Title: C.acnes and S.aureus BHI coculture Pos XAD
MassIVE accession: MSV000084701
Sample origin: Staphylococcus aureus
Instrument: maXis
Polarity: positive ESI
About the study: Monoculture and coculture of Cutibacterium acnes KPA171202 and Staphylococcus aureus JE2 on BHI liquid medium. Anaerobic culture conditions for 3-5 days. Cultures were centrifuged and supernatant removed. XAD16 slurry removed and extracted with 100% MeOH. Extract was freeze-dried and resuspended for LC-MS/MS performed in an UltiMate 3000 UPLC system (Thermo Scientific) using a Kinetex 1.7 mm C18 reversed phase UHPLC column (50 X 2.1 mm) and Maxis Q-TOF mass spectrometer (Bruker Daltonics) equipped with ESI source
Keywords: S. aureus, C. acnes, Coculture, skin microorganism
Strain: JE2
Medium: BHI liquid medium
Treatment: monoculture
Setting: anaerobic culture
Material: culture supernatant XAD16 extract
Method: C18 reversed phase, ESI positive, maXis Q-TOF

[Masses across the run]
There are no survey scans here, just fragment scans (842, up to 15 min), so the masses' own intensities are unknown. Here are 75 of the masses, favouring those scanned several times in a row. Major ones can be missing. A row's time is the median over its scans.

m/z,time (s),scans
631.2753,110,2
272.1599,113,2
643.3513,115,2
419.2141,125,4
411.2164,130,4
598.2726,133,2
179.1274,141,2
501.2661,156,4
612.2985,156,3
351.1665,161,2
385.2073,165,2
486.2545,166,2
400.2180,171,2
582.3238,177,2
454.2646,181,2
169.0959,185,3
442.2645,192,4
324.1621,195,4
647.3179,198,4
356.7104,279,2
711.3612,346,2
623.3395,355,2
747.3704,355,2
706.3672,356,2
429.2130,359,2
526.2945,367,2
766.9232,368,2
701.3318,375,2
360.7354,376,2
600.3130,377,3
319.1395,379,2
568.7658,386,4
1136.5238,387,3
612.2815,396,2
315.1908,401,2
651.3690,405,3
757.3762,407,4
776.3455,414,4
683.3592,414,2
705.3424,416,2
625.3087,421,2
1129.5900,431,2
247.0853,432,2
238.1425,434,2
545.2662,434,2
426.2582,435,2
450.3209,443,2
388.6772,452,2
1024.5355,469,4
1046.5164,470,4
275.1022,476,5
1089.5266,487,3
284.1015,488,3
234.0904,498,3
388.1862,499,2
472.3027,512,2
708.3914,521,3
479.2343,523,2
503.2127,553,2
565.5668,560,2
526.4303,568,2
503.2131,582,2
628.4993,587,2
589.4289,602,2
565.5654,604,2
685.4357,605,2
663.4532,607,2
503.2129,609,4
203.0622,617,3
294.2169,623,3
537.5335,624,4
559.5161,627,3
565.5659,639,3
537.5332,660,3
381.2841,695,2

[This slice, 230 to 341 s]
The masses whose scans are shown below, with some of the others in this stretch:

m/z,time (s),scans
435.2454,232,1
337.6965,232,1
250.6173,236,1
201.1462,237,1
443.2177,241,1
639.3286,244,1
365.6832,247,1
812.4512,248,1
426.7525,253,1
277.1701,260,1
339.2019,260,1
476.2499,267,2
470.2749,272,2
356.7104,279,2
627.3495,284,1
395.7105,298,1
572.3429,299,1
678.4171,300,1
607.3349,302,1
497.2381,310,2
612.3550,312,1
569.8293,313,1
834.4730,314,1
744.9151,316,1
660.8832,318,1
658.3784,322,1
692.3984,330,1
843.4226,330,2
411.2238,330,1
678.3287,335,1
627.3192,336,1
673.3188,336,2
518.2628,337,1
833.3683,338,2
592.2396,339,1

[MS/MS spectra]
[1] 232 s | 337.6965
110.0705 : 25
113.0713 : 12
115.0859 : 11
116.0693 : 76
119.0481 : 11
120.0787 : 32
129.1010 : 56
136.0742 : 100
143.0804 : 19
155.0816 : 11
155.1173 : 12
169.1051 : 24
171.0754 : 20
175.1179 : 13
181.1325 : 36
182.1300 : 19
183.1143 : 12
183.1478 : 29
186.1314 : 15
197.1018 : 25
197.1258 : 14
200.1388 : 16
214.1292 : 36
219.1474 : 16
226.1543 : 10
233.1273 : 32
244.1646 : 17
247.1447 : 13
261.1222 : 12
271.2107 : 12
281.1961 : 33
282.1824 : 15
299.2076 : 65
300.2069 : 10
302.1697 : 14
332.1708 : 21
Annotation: Small ions: 116.0693 C5H10NO2+, 115.0859 C5H11N2O+, 113.0713 C5H9N2O+.

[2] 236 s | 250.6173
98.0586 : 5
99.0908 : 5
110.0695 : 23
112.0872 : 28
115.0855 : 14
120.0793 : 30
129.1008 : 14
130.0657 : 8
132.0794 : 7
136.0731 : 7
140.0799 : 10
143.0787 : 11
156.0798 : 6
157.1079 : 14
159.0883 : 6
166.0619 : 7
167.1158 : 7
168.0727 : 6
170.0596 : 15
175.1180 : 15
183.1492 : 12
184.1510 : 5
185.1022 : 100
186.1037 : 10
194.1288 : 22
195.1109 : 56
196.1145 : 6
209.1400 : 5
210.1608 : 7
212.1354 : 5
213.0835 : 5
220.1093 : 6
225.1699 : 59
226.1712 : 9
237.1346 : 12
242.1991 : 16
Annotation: Unknown.

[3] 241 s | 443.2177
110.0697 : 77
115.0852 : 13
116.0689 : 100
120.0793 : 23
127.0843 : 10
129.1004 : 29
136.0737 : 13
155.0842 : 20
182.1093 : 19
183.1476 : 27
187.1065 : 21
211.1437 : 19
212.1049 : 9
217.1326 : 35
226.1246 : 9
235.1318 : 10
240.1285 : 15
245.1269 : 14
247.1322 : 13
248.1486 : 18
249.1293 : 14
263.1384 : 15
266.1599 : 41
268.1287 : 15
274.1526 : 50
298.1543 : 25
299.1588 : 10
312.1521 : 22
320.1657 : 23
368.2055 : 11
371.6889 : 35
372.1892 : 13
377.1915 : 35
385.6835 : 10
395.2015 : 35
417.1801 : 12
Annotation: Small ions: 155.0842 C12H11+, 116.0689 C5H10NO2+, 115.0852 C5H11N2O+.

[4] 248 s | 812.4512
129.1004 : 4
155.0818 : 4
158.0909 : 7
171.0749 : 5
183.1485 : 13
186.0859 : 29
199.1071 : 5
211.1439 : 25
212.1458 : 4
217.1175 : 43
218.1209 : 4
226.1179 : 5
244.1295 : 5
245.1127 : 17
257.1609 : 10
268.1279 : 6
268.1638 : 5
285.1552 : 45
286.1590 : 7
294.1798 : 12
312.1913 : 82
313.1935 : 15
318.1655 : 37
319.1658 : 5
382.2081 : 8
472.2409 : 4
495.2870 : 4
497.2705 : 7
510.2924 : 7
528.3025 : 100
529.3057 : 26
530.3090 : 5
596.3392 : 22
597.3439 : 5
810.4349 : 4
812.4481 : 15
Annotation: Ion C36H62N9O12+, likely [M+H]+ of C36H61N9O12; structure open. (p = 0.80).
Peak formulas, by exact mass: 812.4481 = precursor; 294.1798 = C15H24N3O3+; 268.1638 = C13H22N3O3+; 226.1179 = C10H16N3O3+; 211.1439 = C11H19N2O2+; 199.1071 = C9H15N2O3+; 186.0859 = C7H12N3O3+; 183.1485 = C10H19N2O+; 171.0749 = C7H11N2O3+; 158.0909 = C6H12N3O2+

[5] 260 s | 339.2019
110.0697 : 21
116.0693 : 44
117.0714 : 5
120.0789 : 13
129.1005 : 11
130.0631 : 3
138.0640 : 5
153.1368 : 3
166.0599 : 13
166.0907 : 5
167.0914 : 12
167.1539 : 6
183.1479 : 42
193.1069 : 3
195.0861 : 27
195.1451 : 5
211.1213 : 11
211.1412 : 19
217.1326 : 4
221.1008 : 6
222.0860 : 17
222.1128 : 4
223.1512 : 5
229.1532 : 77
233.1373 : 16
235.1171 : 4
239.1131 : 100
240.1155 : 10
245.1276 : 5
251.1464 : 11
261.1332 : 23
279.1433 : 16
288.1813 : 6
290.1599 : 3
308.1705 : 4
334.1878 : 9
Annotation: Tentative formulas, best first: C16H27N4O4+ 0.17. Small ions: 167.1539 C10H19N2+, 116.0693 C5H10NO2+.

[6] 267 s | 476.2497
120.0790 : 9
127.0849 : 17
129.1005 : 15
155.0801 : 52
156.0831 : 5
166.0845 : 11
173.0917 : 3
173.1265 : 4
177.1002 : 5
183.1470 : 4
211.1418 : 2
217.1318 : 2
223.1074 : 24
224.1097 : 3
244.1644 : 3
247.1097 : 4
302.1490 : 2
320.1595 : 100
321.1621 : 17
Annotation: Ion C23H34N5O6+, likely [M+H]+ of C23H33N5O6; structure open. (p = 0.83).
Peak formulas, by exact mass: 223.1074 = C11H15N2O3+; 177.1002 = C10H13N2O+; 173.1265 = C8H17N2O2+; 166.0845 = C9H12NO2+; 155.0801 = C7H11N2O2+; 129.1005 = C6H13N2O+; 127.0849 = C6H11N2O+; 120.0790 = C8H10N+
Structure candidates for C23H33N5O6 [M+H]+, most likely first: CC(C)C(NC(=O)CN)C(=O)N1CCCC1C(=O)NCC(=O)NC(Cc1ccccc1)C(=O)O (in silico) 0.11; something else 0.89

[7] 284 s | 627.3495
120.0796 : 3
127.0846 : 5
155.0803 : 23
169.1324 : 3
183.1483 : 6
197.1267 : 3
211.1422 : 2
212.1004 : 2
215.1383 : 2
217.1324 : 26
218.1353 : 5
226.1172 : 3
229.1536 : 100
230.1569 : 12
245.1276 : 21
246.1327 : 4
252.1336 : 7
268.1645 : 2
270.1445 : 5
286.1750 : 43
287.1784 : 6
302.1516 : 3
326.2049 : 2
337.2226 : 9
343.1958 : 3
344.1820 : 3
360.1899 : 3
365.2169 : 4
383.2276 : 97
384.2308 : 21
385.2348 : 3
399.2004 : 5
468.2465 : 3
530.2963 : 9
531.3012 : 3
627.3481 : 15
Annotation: Likely Isoleucine, L-prolyl-phenylalanyl-prolylglycyl-prolyl-, CCC(C)C(NC(=O)C1CCCN1C(=O)CNC(=O)C1CCCN1C(=O)C(Cc1ccccc1)NC(=O)C1CCCN1)C(=O)O or a close isomer (C32H46N6O7, [M+H]+). (p = 0.71). Class: Polypeptides.
Peak formulas, by exact mass: 627.3481 = precursor; 399.2004 = C21H27N4O4+; 286.1750 = C13H24N3O4+; 245.1276 = C14H17N2O2+; 229.1536 = C11H21N2O3+; 217.1324 = C13H17N2O+; 183.1483 = C10H19N2O+; 155.0803 = C7H11N2O2+; 127.0846 = C6H11N2O+

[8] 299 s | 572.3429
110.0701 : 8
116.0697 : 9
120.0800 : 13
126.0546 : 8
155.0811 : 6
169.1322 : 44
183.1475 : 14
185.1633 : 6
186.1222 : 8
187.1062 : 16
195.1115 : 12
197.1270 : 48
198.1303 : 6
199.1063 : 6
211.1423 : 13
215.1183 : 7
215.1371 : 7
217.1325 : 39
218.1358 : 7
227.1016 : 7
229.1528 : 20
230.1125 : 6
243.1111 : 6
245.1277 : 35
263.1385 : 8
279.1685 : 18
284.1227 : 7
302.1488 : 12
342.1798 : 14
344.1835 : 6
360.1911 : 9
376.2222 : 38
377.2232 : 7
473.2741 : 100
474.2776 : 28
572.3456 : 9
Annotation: Tentatively CC(C)CC(NC(=O)C(Cc1ccccc1)NC(=O)C1CCCN1C(=O)C1CCCN1C(=O)C(N)C(C)C)C(=O)O or a related isomer (C30H45N5O6, [M+H]+). This scan alone may not settle the call. (p = 0.51).
Peak formulas, by exact mass: 572.3456 = precursor; 473.2741 = C25H37N4O5+ (C5H9NO lost); 360.1911 = C19H26N3O4+; 344.1835 = C20H26NO4+; 342.1798 = C19H24N3O3+; 284.1227 = C12H18N3O5+; 279.1685 = C15H23N2O3+; 245.1277 = C14H17N2O2+; 243.1111 = C14H15N2O2+; 230.1125 = C9H16N3O4+; 229.1528 = C11H21N2O3+; 227.1016 = C10H15N2O4+; 217.1325 = C13H17N2O+; 215.1371 = C10H19N2O3+; 211.1423 = C11H19N2O2+; 199.1063 = C9H15N2O3+; 197.1270 = C10H17N2O2+; 195.1115 = C10H15N2O2+; 187.1062 = C8H15N2O3+; 186.1222 = C8H16N3O2+; 185.1633 = C10H21N2O+; 183.1475 = C10H19N2O+; 169.1322 = C9H17N2O+; 155.0811 = C7H11N2O2+; 126.0546 = C6H8NO2+; 120.0800 = C8H10N+; 116.0697 = C5H10NO2+; 110.0701 = C5H8N3+
Structure candidates for C30H45N5O6 [M+H]+, most likely first: CC(C)CC(NC(=O)C(Cc1ccccc1)NC(=O)C1CCCN1C(=O)C1CCCN1C(=O)C(N)C(C)C)C(=O)O 0.27; CCC(C)C(NC(=O)C(Cc1ccccc1)NC(=O)C1CCCN1C(=O)C1CCCN1C(=O)C(N)C(C)C)C(=O)O (in silico) 0.03; something else 0.70

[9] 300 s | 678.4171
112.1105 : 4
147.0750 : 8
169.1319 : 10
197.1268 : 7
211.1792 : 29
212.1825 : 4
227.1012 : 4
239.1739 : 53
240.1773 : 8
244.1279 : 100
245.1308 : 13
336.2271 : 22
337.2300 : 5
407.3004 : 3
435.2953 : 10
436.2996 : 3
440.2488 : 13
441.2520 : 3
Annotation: Tentative composition C33H56N7O8+. (p = 0.56).
Peak formulas, by exact mass: 239.1739 = C13H23N2O2+; 211.1792 = C12H23N2O+; 197.1268 = C10H17N2O2+; 169.1319 = C9H17N2O+; 147.0750 = C5H11N2O3+; 112.1105 = C7H14N+

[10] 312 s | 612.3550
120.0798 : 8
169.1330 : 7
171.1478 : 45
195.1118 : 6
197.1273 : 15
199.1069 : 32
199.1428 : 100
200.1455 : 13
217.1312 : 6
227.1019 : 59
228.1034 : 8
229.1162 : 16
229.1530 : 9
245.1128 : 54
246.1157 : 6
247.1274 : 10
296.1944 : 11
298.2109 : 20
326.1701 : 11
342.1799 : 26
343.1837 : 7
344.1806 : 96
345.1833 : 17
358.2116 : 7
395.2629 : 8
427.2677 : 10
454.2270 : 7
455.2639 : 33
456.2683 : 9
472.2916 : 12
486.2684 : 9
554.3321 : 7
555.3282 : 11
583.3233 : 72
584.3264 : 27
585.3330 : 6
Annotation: Small ions: 120.0798 C8H10N+.

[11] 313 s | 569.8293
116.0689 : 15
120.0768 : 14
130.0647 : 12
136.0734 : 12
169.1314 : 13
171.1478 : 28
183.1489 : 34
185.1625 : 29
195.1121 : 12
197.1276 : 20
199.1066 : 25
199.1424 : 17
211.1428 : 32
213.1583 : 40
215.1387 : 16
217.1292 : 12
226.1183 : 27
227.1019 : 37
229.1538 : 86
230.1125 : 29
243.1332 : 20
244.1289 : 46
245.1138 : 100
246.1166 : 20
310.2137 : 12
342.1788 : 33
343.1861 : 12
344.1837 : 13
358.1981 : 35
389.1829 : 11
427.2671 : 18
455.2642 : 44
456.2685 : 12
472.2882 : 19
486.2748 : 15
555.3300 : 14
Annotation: Small ions: 130.0647 C9H8N+, 116.0689 C5H10NO2+.

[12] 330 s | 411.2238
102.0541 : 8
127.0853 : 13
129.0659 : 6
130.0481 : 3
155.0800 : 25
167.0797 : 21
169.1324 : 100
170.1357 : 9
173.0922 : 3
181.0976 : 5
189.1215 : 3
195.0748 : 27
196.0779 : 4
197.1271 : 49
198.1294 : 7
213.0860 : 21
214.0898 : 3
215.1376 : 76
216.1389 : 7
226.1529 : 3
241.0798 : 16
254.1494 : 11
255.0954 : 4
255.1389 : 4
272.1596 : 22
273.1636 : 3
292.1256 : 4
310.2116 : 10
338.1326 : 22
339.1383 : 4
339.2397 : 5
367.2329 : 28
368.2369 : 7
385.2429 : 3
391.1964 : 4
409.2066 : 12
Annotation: Mass differences fit CO2 to 367.2329. Small ions: 102.0541 C4H8NO2+.

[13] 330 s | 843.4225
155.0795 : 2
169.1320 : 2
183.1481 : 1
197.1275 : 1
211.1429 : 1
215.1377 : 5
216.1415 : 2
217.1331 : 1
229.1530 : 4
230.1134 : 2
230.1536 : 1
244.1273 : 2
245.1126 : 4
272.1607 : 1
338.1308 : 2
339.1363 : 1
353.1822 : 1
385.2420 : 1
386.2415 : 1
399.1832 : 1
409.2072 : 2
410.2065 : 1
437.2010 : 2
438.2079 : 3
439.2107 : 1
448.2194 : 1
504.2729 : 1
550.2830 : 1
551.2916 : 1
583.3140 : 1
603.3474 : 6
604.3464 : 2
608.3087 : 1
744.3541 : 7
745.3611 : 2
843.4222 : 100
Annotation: Ion C38H60N8NaO12+, likely [M+Na]+ of C38H60N8O12; structure open. This ion alone may not settle the call. (p = 0.75).
Peak formulas, by exact mass: 843.4222 = precursor; 217.1331 = C13H17N2O+; 183.1481 = C10H19N2O+; 169.1320 = C9H17N2O+; 155.0795 = C7H11N2O2+

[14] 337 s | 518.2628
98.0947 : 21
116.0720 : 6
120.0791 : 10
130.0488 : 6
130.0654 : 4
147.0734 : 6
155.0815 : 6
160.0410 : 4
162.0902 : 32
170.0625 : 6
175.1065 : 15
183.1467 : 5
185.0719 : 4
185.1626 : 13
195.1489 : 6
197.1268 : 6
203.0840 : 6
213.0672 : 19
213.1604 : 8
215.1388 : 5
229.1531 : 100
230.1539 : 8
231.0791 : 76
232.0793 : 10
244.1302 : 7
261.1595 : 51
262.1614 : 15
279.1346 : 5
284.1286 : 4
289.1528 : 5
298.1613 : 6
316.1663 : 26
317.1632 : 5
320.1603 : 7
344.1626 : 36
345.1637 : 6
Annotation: Small ions: 130.0488 C5H8NO3+, 98.0947 C6H12N+.

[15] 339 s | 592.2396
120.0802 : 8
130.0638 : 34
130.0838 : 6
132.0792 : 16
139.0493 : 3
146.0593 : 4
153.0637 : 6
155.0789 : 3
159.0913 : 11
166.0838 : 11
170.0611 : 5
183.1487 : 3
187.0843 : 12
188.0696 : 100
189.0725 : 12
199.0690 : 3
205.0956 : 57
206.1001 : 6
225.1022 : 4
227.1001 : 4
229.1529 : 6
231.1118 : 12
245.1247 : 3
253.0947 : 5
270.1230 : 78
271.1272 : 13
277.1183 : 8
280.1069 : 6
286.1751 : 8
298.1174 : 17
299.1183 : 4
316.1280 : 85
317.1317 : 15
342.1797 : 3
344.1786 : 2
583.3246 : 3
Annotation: Tentative composition C30H34N5O8+. (p = 0.57).
Peak formulas, by exact mass: 298.1174 = C16H16N3O3+; 280.1069 = C16H14N3O2+; 253.0947 = C15H13N2O2+; 231.1118 = C13H15N2O2+; 229.1529 = C11H21N2O3+; 225.1022 = C14H13N2O+; 205.0956 = C11H13N2O2+; 188.0696 = C11H10NO2+; 187.0843 = C11H11N2O+; 166.0838 = C9H12NO2+; 159.0913 = C10H11N2+; 153.0637 = C7H9N2O2+; 146.0593 = C9H8NO+; 132.0792 = C9H10N+; 130.0638 = C9H8N+; 120.0802 = C8H10N+
Structure candidates, most likely first: O=C(O)CCC(NC(=O)C(Cc1c[nH]c2ccccc12)NC(=O)C1CCC(=O)N1)C(=O)NC(Cc1ccccc1)C(=O)O as [M+H]+ (in silico) 0.06; NC(CCC(=O)O)C(=O)NC(Cc1c[nH]c2ccccc12)C(=O)NC(CCC(=O)O)C(=O)NC(Cc1ccccc1)C(=O)O as [M+H-H2O]+ (in silico) 0.04; something else 0.90

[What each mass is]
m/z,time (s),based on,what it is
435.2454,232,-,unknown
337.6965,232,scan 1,unknown
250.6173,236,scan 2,unknown
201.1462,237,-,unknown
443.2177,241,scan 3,unknown
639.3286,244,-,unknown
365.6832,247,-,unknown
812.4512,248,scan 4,probably C36H61N9O12 [M+H]+
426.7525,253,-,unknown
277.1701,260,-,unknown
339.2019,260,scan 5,unknown
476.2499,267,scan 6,probably C23H33N5O6 [M+H]+
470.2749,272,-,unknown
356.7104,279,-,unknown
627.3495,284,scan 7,"likely Isoleucine, L-prolyl-phenylalanyl-prolylglycyl-prolyl- or an isomer, C32H46N6O7 [M+H]+"
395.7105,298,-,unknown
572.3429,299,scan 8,"tentatively CC(C)CC(NC(=O)C(Cc1ccccc1)NC(=O)C1CCCN1C(=O)C1CCCN1C(=O)C(N)C(C)C)C(=O)O or an isomer, C30H45N5O6 [M+H]+"
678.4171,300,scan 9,tentatively C33H56N7O8+
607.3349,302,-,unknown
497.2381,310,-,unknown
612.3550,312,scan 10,unknown
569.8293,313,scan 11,unknown
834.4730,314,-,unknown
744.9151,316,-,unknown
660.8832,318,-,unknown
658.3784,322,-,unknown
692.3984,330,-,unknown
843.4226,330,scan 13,probably C38H60N8O12 [M+Na]+
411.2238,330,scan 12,unknown
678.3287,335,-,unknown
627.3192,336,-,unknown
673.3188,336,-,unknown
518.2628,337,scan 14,unknown
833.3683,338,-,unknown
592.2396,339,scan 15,tentatively C30H34N5O8+